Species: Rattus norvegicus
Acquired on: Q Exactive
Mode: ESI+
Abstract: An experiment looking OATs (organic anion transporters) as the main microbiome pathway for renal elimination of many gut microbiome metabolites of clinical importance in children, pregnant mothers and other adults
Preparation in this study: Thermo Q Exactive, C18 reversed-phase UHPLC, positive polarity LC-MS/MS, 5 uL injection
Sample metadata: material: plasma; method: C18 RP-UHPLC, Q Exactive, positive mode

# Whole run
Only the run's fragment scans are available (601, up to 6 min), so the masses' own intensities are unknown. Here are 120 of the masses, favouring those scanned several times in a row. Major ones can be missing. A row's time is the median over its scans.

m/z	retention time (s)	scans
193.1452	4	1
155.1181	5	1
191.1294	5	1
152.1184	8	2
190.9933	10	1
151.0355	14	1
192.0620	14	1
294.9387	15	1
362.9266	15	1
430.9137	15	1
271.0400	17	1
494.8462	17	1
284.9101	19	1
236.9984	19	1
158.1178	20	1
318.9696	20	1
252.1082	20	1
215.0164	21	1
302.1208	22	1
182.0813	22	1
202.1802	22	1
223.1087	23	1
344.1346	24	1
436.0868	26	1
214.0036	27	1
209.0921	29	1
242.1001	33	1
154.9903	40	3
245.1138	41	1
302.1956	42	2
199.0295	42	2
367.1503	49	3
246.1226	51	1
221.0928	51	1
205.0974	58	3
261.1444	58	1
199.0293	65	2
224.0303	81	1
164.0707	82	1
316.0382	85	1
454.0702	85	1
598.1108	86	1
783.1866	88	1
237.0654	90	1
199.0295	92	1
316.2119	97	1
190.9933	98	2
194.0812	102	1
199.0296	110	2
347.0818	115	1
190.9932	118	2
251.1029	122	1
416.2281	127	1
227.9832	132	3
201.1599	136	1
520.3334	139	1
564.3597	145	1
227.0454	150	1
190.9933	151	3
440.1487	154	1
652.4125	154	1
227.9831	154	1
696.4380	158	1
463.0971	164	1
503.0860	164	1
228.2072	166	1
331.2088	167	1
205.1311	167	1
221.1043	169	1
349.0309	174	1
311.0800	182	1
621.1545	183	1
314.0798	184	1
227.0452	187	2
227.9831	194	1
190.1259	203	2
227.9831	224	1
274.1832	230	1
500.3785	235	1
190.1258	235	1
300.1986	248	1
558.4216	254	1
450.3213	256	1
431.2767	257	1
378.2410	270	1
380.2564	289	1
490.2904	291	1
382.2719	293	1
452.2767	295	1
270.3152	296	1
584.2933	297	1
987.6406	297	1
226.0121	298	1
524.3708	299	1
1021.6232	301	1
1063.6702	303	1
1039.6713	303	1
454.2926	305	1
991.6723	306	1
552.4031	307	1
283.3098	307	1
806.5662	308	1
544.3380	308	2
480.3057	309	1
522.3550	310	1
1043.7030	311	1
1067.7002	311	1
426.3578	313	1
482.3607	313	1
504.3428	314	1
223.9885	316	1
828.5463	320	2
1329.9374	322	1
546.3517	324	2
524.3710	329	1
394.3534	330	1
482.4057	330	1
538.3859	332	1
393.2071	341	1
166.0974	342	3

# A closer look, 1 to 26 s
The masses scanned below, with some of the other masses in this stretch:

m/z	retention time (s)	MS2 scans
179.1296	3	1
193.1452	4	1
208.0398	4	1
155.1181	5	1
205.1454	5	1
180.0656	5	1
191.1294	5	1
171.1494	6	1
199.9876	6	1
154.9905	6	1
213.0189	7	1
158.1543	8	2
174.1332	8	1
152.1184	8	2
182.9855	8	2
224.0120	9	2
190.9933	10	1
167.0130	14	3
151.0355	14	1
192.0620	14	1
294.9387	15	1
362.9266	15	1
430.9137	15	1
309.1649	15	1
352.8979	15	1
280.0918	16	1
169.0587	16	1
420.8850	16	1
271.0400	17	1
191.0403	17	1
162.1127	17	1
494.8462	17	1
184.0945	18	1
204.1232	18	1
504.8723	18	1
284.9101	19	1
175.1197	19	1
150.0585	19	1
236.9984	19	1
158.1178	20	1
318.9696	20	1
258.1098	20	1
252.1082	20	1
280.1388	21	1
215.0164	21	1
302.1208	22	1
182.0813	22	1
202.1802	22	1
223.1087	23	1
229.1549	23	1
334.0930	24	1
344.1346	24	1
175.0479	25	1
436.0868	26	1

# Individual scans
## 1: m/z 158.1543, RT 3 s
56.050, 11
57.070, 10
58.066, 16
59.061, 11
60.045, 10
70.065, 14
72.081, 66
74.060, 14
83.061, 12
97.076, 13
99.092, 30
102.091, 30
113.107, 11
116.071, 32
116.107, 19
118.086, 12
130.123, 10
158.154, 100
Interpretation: Ion C9H20NO+, likely [M+H]+ of C9H19NO; structure open.
Fragment ions:
  56.050: C3H6N+ (loss of C6H14O)
  57.070: C4H9+ (loss of C5H11NO)
  58.066: C3H8N+ (loss of C6H12O)
  60.045: C2H6NO+ (loss of C7H14)
  70.065: C4H8N+ (loss of C5H12O)
  72.081: C4H10N+ (loss of C5H10O)
  74.060: C3H8NO+ (loss of C6H12)
  102.091: C5H12NO+ (loss of C4H8)
  116.107: C6H14NO+ (loss of C3H6)
  130.123: C7H16NO+ (loss of C2H4)
  158.154: precursor

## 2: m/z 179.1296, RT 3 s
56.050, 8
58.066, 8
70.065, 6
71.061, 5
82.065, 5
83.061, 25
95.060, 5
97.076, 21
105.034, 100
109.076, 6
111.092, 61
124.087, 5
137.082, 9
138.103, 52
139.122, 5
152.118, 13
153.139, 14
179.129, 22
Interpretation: Ion formula probably C9H15N4+. The call may need more than this one scan.
Fragment ions:
  56.050: C3H6N+ (loss of C6H9N3)
  58.066: C3H8N+ (loss of C6H7N3)
  70.065: C4H8N+ (loss of C5H7N3)
  71.061: C3H7N2+ (loss of C6H8N2)
  82.065: C5H8N+ (loss of C4H7N3)
  83.061: C4H7N2+ (loss of C5H8N2)
  95.060: C5H7N2+ (loss of C4H8N2)
  97.076: C5H9N2+ (loss of C4H6N2)
  109.076: C6H9N2+ (loss of C3H6N2)
  111.092: C6H11N2+ (loss of C3H4N2)
  124.087: C6H10N3+ (loss of C3H5N)
  137.082: C6H9N4+ (loss of C3H6)
  138.103: C7H12N3+ (loss of C2H3N)
  139.122: C8H15N2+ (loss of CN2)
  152.118: C8H14N3+ (loss of HCN)
  179.129: precursor

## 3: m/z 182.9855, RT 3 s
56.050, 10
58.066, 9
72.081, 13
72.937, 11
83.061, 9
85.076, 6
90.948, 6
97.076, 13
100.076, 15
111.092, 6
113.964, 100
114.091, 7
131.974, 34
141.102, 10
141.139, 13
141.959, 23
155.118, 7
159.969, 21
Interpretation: Reads as inorganic or metal-containing ion. This scan alone may not settle the call.

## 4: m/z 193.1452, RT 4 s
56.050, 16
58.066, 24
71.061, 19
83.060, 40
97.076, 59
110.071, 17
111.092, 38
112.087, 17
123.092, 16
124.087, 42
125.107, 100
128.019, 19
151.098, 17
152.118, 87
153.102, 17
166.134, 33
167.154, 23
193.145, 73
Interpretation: Ion formula probably C10H17N4+. This ion alone may not settle the call.
Fragment ions:
  56.050: C3H6N+ (loss of C7H11N3)
  58.066: C3H8N+ (loss of C7H9N3)
  71.061: C3H7N2+ (loss of C7H10N2)
  83.060: C4H7N2+ (loss of C6H10N2)
  97.076: C5H9N2+ (loss of C5H8N2)
  110.071: C5H8N3+ (loss of C5H9N)
  111.092: C6H11N2+ (loss of C4H6N2)
  112.087: C5H10N3+ (loss of C5H7N)
  123.092: C7H11N2+ (loss of C3H6N2)
  124.087: C6H10N3+ (loss of C4H7N)
  125.107: C7H13N2+ (loss of C3H4N2)
  151.098: C7H11N4+ (loss of C3H6)
  152.118: C8H14N3+ (loss of C2H3N)
  166.134: C9H16N3+ (loss of HCN)
  193.145: precursor

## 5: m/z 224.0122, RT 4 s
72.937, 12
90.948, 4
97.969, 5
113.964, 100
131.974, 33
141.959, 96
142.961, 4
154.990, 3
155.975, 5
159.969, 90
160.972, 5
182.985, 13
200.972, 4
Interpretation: Reads as inorganic or metal-containing ion.

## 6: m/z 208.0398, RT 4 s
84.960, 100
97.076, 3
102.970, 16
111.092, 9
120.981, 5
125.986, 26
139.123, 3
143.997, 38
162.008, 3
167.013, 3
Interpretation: Probably not a sample metabolite as such: calcium adduct ion, CaC7H10N3O2+.

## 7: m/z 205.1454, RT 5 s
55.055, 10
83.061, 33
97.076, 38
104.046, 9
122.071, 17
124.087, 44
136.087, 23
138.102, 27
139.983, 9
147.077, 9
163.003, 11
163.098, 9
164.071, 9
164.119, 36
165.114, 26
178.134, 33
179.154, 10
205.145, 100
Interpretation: Ion formula probably C11H17N4+.
Fragment ions:
  55.055: C4H7+ (loss of C7H10N4)
  83.061: C4H7N2+ (loss of C7H10N2)
  97.076: C5H9N2+ (loss of C6H8N2)
  122.071: C6H8N3+ (loss of C5H9N)
  124.087: C6H10N3+ (loss of C5H7N)
  136.087: C7H10N3+ (loss of C4H7N)
  138.102: C7H12N3+ (loss of C4H5N)
  163.098: C8H11N4+ (loss of C3H6)
  164.119: C9H14N3+ (loss of C2H3N)
  165.114: C8H13N4+ (loss of C3H4)
  178.134: C10H16N3+ (loss of HCN)
  205.145: precursor

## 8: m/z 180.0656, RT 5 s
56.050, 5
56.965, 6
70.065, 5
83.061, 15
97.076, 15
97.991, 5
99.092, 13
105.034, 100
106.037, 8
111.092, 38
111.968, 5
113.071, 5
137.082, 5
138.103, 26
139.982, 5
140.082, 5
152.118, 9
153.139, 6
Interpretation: The ion is C9H10NO3+.

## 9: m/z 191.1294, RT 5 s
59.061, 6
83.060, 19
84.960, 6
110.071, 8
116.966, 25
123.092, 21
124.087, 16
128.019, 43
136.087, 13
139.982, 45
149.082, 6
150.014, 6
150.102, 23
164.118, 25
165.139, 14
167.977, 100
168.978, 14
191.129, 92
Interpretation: Ion formula probably C10H15N4+. The call may need more than this one scan. Some main peaks are unassigned, so the spectrum may be mixed.

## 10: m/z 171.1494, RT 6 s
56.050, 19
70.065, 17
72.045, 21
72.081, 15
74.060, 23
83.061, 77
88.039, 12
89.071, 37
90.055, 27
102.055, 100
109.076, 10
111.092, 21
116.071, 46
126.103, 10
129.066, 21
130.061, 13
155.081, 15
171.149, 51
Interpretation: The ion is C9H19N2O+. This scan alone may not settle the call.

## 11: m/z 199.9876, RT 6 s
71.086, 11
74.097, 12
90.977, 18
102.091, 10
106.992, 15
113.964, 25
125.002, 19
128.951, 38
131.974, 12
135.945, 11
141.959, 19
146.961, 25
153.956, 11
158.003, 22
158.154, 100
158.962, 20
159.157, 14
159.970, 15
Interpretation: Reads as inorganic or metal-containing ion. This scan alone may not settle the call.

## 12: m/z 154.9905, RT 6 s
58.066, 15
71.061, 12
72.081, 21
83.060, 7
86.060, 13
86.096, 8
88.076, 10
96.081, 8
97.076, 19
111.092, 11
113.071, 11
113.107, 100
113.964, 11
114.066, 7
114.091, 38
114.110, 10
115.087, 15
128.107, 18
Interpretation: Probably not a sample metabolite as such: iron adduct ion, FeC4H7N2O+. This scan alone may not settle the call.

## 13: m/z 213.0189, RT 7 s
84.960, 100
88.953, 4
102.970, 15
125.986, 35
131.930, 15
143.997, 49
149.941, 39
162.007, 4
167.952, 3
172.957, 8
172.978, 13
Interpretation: Reads as inorganic or metal-containing ion.

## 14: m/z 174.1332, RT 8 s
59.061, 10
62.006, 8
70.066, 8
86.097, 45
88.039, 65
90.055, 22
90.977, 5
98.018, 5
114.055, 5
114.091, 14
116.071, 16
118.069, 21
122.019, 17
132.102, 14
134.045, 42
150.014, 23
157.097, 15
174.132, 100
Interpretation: By mass alone: 70.066 C4H8N+. No formula scored well. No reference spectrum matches.

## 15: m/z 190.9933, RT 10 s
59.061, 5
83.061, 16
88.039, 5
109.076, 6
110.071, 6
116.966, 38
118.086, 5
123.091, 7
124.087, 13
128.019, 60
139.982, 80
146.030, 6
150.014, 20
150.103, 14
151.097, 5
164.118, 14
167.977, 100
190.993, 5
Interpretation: Reads as inorganic or metal-containing ion.

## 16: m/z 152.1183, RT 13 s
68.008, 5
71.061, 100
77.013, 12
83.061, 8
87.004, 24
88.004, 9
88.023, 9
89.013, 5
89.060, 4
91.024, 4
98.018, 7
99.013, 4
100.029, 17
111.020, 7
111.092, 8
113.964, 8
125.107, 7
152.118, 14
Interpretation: Ion formula probably C8H14N3+. This scan alone may not settle the call.
Fragment ions:
  71.061: C3H7N2+ (loss of C5H7N)
  77.013: C4HN2+
  83.061: C4H7N2+ (loss of C4H7N)
  111.092: C6H11N2+ (loss of C2H3N)
  125.107: C7H13N2+ (loss of HCN)
  152.118: precursor

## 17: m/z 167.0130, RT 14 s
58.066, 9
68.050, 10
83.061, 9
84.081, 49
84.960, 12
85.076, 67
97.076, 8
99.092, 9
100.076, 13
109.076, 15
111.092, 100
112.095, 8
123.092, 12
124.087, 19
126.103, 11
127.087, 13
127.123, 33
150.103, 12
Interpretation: Probably not a sample metabolite as such: calcium adduct ion, CaC5H7N2O2+. This scan alone may not settle the call.

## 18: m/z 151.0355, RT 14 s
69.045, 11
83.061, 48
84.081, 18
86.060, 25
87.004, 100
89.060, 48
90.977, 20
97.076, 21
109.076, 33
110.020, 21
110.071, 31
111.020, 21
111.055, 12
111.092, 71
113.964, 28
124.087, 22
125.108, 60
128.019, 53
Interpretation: Probably not a sample metabolite as such: magnesium adduct ion, MgC5H7N2O2+. This scan alone may not settle the call.

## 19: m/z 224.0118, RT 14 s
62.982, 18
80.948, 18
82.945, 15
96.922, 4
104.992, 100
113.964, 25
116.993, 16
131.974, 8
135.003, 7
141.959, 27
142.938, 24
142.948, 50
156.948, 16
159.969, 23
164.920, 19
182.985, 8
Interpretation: Reads as inorganic or metal-containing ion.

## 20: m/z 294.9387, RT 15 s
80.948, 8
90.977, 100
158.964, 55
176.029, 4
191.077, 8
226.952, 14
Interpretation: Reads as salt cluster ion.

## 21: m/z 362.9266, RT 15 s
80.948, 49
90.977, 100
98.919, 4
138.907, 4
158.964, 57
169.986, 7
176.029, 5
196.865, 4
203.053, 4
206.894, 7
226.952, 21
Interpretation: Reads as salt cluster ion.

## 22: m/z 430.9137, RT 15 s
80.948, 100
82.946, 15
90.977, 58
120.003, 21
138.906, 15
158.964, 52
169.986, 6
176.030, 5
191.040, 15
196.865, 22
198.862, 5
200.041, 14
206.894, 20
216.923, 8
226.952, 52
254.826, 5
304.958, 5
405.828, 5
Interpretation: Reads as salt cluster ion.

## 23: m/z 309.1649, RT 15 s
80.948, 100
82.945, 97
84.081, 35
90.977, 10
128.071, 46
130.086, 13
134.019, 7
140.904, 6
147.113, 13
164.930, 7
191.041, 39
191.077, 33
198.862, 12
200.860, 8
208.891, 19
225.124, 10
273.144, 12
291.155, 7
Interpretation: Losses from the precursor: 2 H2O to 273.144, C6H10O5 to 147.113. By mass alone: 147.113 C6H15N2O2+, 130.086 C6H12NO2+, 128.071 C6H10NO2+, 84.081 C5H10N+. Possible markers: 84.081 (lysine or pipecolate immonium). No formula scored well. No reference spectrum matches.

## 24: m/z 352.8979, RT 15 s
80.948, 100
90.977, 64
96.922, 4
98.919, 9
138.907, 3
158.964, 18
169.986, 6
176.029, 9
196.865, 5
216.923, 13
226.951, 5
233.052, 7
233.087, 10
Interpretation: Reads as inorganic or metal-containing ion.

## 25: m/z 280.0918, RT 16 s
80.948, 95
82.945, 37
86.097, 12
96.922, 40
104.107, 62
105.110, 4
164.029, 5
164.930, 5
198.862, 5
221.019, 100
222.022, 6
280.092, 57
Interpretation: [M+Na]+ of C8H20NO6P; best candidate, uncertain: Glycero-3-phosphocholine, C[N+](C)(C)CCOP(=O)([O-])OCC(O)CO. Class: Glycerophospholipids.
Possible structures for C8H20NO6P [M+Na]+ (probability):
  Glycero-3-phosphocholine, C[N+](C)(C)CCOP(=O)([O-])OCC(O)CO: 0.69
  beta-glycerylphosphocholine, C[N+](C)(C)CCOP(=O)([O-])OC(CO)CO: 0.06
  something else: 0.25
Fragment ions:
  86.097: C5H12N+ (loss of C3H8NaO6P)
  104.107: C5H14NO+ (loss of C3H6NaO5P)
  221.019: C5H11NaO6P+ (loss of C3H9N)
  280.092: precursor

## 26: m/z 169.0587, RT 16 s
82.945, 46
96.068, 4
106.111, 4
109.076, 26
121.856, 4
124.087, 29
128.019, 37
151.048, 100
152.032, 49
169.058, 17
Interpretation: [M+Na]+ of C5H10N2O3, probably Glutamine, NC(=O)CCC(N)C(=O)O. Class: Carboxylic acids and derivatives.
Possible structures for C5H10N2O3 [M+Na]+ (probability):
  Glutamine, NC(=O)CCC(N)C(=O)O: 0.72
  Isoglutamine, NC(=O)C(N)CCC(=O)O: 0.04
  something else: 0.24
Fragment ions:
  151.048: C5H8N2NaO2+ (loss of H2O)
  152.032: C5H7NNaO3+ (loss of NH3)
  169.058: precursor

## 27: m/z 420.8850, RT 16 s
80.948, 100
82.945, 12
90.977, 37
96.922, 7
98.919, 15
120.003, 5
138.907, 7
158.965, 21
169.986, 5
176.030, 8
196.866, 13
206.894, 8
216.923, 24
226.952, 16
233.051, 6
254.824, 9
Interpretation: Reads as inorganic or metal-containing ion.

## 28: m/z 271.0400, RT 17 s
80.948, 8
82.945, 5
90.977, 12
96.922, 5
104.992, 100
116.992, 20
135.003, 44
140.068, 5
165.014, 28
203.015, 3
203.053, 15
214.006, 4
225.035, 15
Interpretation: Losses from the precursor: CH2O2 to 225.035, C6H12O6 to 90.977. Ranked ion formulas (unconfirmed): C8H16O6PS+ 0.08. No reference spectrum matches.

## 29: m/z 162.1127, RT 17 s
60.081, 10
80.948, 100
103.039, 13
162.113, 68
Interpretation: The ion is C7H16NO3+. Some main peaks are unassigned, so the spectrum may be mixed.

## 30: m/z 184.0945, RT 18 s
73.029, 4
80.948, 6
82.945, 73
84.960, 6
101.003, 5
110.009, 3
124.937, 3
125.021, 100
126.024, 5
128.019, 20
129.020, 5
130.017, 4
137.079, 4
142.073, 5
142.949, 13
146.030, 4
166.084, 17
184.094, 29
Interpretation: Likely Carnitine, C[N+](C)(C)CC(O)CC(=O)O or a close isomer (C7H15NO3, [M+Na]+).
Possible structures (probability):
  Carnitine, C[N+](C)(C)CC(O)CC(=O)O as [M+Na]+: 0.49
  C[N+](C)(C)C(CO)CC(=O)[O-] as [M+Na]+ (in silico): 0.04
  homoserine betaine, C[N+](C)(C)C(CCO)C(=O)[O-] as [M+Na]+: 0.04
  something else: 0.43
Fragment ions:
  73.029: C3H5O2+ (loss of C4H10NNaO)
  125.021: C4H6NaO3+ (loss of C3H9N)
  166.084: C7H13NNaO2+ (loss of H2O)
  184.094: precursor

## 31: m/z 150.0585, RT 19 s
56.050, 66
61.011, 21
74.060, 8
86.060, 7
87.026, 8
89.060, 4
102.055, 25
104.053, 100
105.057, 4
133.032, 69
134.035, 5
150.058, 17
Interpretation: C5H11NO2S, seen as [M+H]+. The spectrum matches Methionine, CSCCC(N)C(=O)O (MSI level 2). (Organic acids and derivatives > Carboxylic acids and derivatives).
Fragment ions:
  56.050: C3H6N+ (loss of C2H6O2S)
  61.011: C2H5S+ (loss of C3H7NO2)
  74.060: C3H8NO+ (loss of C2H4OS)
  87.026: C4H7S+ (loss of CH5NO2)
  102.055: C4H8NO2+ (loss of CH4S)
  104.053: C4H10NS+ (loss of CH2O2)
  133.032: C5H9O2S+ (loss of NH3)
  150.058: precursor

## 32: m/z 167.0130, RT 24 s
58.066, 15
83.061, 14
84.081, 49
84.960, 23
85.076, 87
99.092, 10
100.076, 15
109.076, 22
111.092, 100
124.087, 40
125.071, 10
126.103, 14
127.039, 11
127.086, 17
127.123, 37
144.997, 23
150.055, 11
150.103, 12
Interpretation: Reads as inorganic or metal-containing ion. This scan alone may not settle the call.

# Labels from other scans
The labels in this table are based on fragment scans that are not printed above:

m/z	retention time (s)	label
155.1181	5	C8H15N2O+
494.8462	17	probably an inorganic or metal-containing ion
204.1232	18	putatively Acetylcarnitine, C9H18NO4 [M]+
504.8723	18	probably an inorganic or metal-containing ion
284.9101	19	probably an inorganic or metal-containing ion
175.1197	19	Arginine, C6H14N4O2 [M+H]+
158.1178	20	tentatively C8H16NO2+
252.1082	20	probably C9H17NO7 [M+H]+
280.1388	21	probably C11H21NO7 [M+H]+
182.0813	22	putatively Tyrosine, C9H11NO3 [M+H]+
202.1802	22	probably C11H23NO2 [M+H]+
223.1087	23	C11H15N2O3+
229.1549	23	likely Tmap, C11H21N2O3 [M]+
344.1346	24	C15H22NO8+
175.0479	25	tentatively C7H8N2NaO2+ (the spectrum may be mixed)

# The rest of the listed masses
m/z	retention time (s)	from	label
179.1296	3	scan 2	tentatively C9H15N4+
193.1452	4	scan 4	tentatively C10H17N4+
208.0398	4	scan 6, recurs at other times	probably a calcium adduct ion (perhaps background, or a peak's tail)
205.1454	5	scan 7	tentatively C11H17N4+
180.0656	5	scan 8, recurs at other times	probably C9H10NO3+ (perhaps background, or a peak's tail)
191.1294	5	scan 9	tentatively C10H15N4+ (the spectrum may be mixed)
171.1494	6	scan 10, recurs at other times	probably C9H19N2O+ (perhaps background, or a peak's tail)
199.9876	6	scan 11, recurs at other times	probably an inorganic or metal-containing ion (perhaps background, or a peak's tail)
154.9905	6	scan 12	probably an iron adduct ion
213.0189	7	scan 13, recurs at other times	probably an inorganic or metal-containing ion (perhaps background, or a peak's tail)
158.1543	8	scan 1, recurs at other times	probably C9H19NO [M+H]+ (perhaps background, or a peak's tail)
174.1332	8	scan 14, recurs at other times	unlabelled (perhaps background, or a peak's tail)
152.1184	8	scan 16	tentatively C8H14N3+
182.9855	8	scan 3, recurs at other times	probably an inorganic or metal-containing ion (perhaps background, or a peak's tail)
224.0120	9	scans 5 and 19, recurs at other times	probably an inorganic or metal-containing ion (perhaps background, or a peak's tail)
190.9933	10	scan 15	probably an inorganic or metal-containing ion
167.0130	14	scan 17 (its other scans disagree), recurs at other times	probably a calcium adduct ion (perhaps background, or a peak's tail)
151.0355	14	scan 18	probably a magnesium adduct ion
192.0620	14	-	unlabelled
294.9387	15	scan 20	probably a salt cluster ion
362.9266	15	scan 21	probably a salt cluster ion
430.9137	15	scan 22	probably a salt cluster ion
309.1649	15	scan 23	unlabelled
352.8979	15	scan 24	probably an inorganic or metal-containing ion
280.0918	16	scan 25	tentatively Glycero-3-phosphocholine, C8H20NO6P [M+Na]+
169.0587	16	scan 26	likely Glutamine, C5H10N2O3 [M+Na]+
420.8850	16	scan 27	probably an inorganic or metal-containing ion
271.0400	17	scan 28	unlabelled
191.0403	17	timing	probably [M+2Na-H]+ of the molecule that gives 169.0587 (likely Glutamine)
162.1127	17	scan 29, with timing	probably [M+H]+ of the molecule that gives 184.0945 (likely Carnitine or an isomer)
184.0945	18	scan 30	likely Carnitine or an isomer, C7H15NO3 [M+Na]+
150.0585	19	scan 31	putatively Methionine, C5H11NO2S [M+H]+
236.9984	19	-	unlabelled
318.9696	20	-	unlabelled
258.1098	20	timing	probably [M+H]+ of the molecule that gives 280.0918 (tentatively Glycero-3-phosphocholine)
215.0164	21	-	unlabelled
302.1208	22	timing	probably [M+Na]+ of the molecule that gives 280.1388 (C11H21NO7)
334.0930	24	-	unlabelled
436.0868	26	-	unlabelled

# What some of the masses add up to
- At 16 s, 2 masses probably come from one molecule, tentatively Glycero-3-phosphocholine (C8H20NO6P): 280.0918 [M+Na]+ and 258.1098 [M+H]+.
- At 16 s, 2 masses probably come from one molecule, likely Glutamine (C5H10N2O3): 169.0587 [M+Na]+ and 191.0403 [M+2Na-H]+.
- At 18 s, 2 masses probably come from one molecule, likely Carnitine or an isomer (C7H15NO3): 184.0945 [M+Na]+ and 162.1127 [M+H]+.
- At 21 s, 2 masses probably come from one molecule, C11H21NO7: 280.1388 [M+H]+ and 302.1208 [M+Na]+.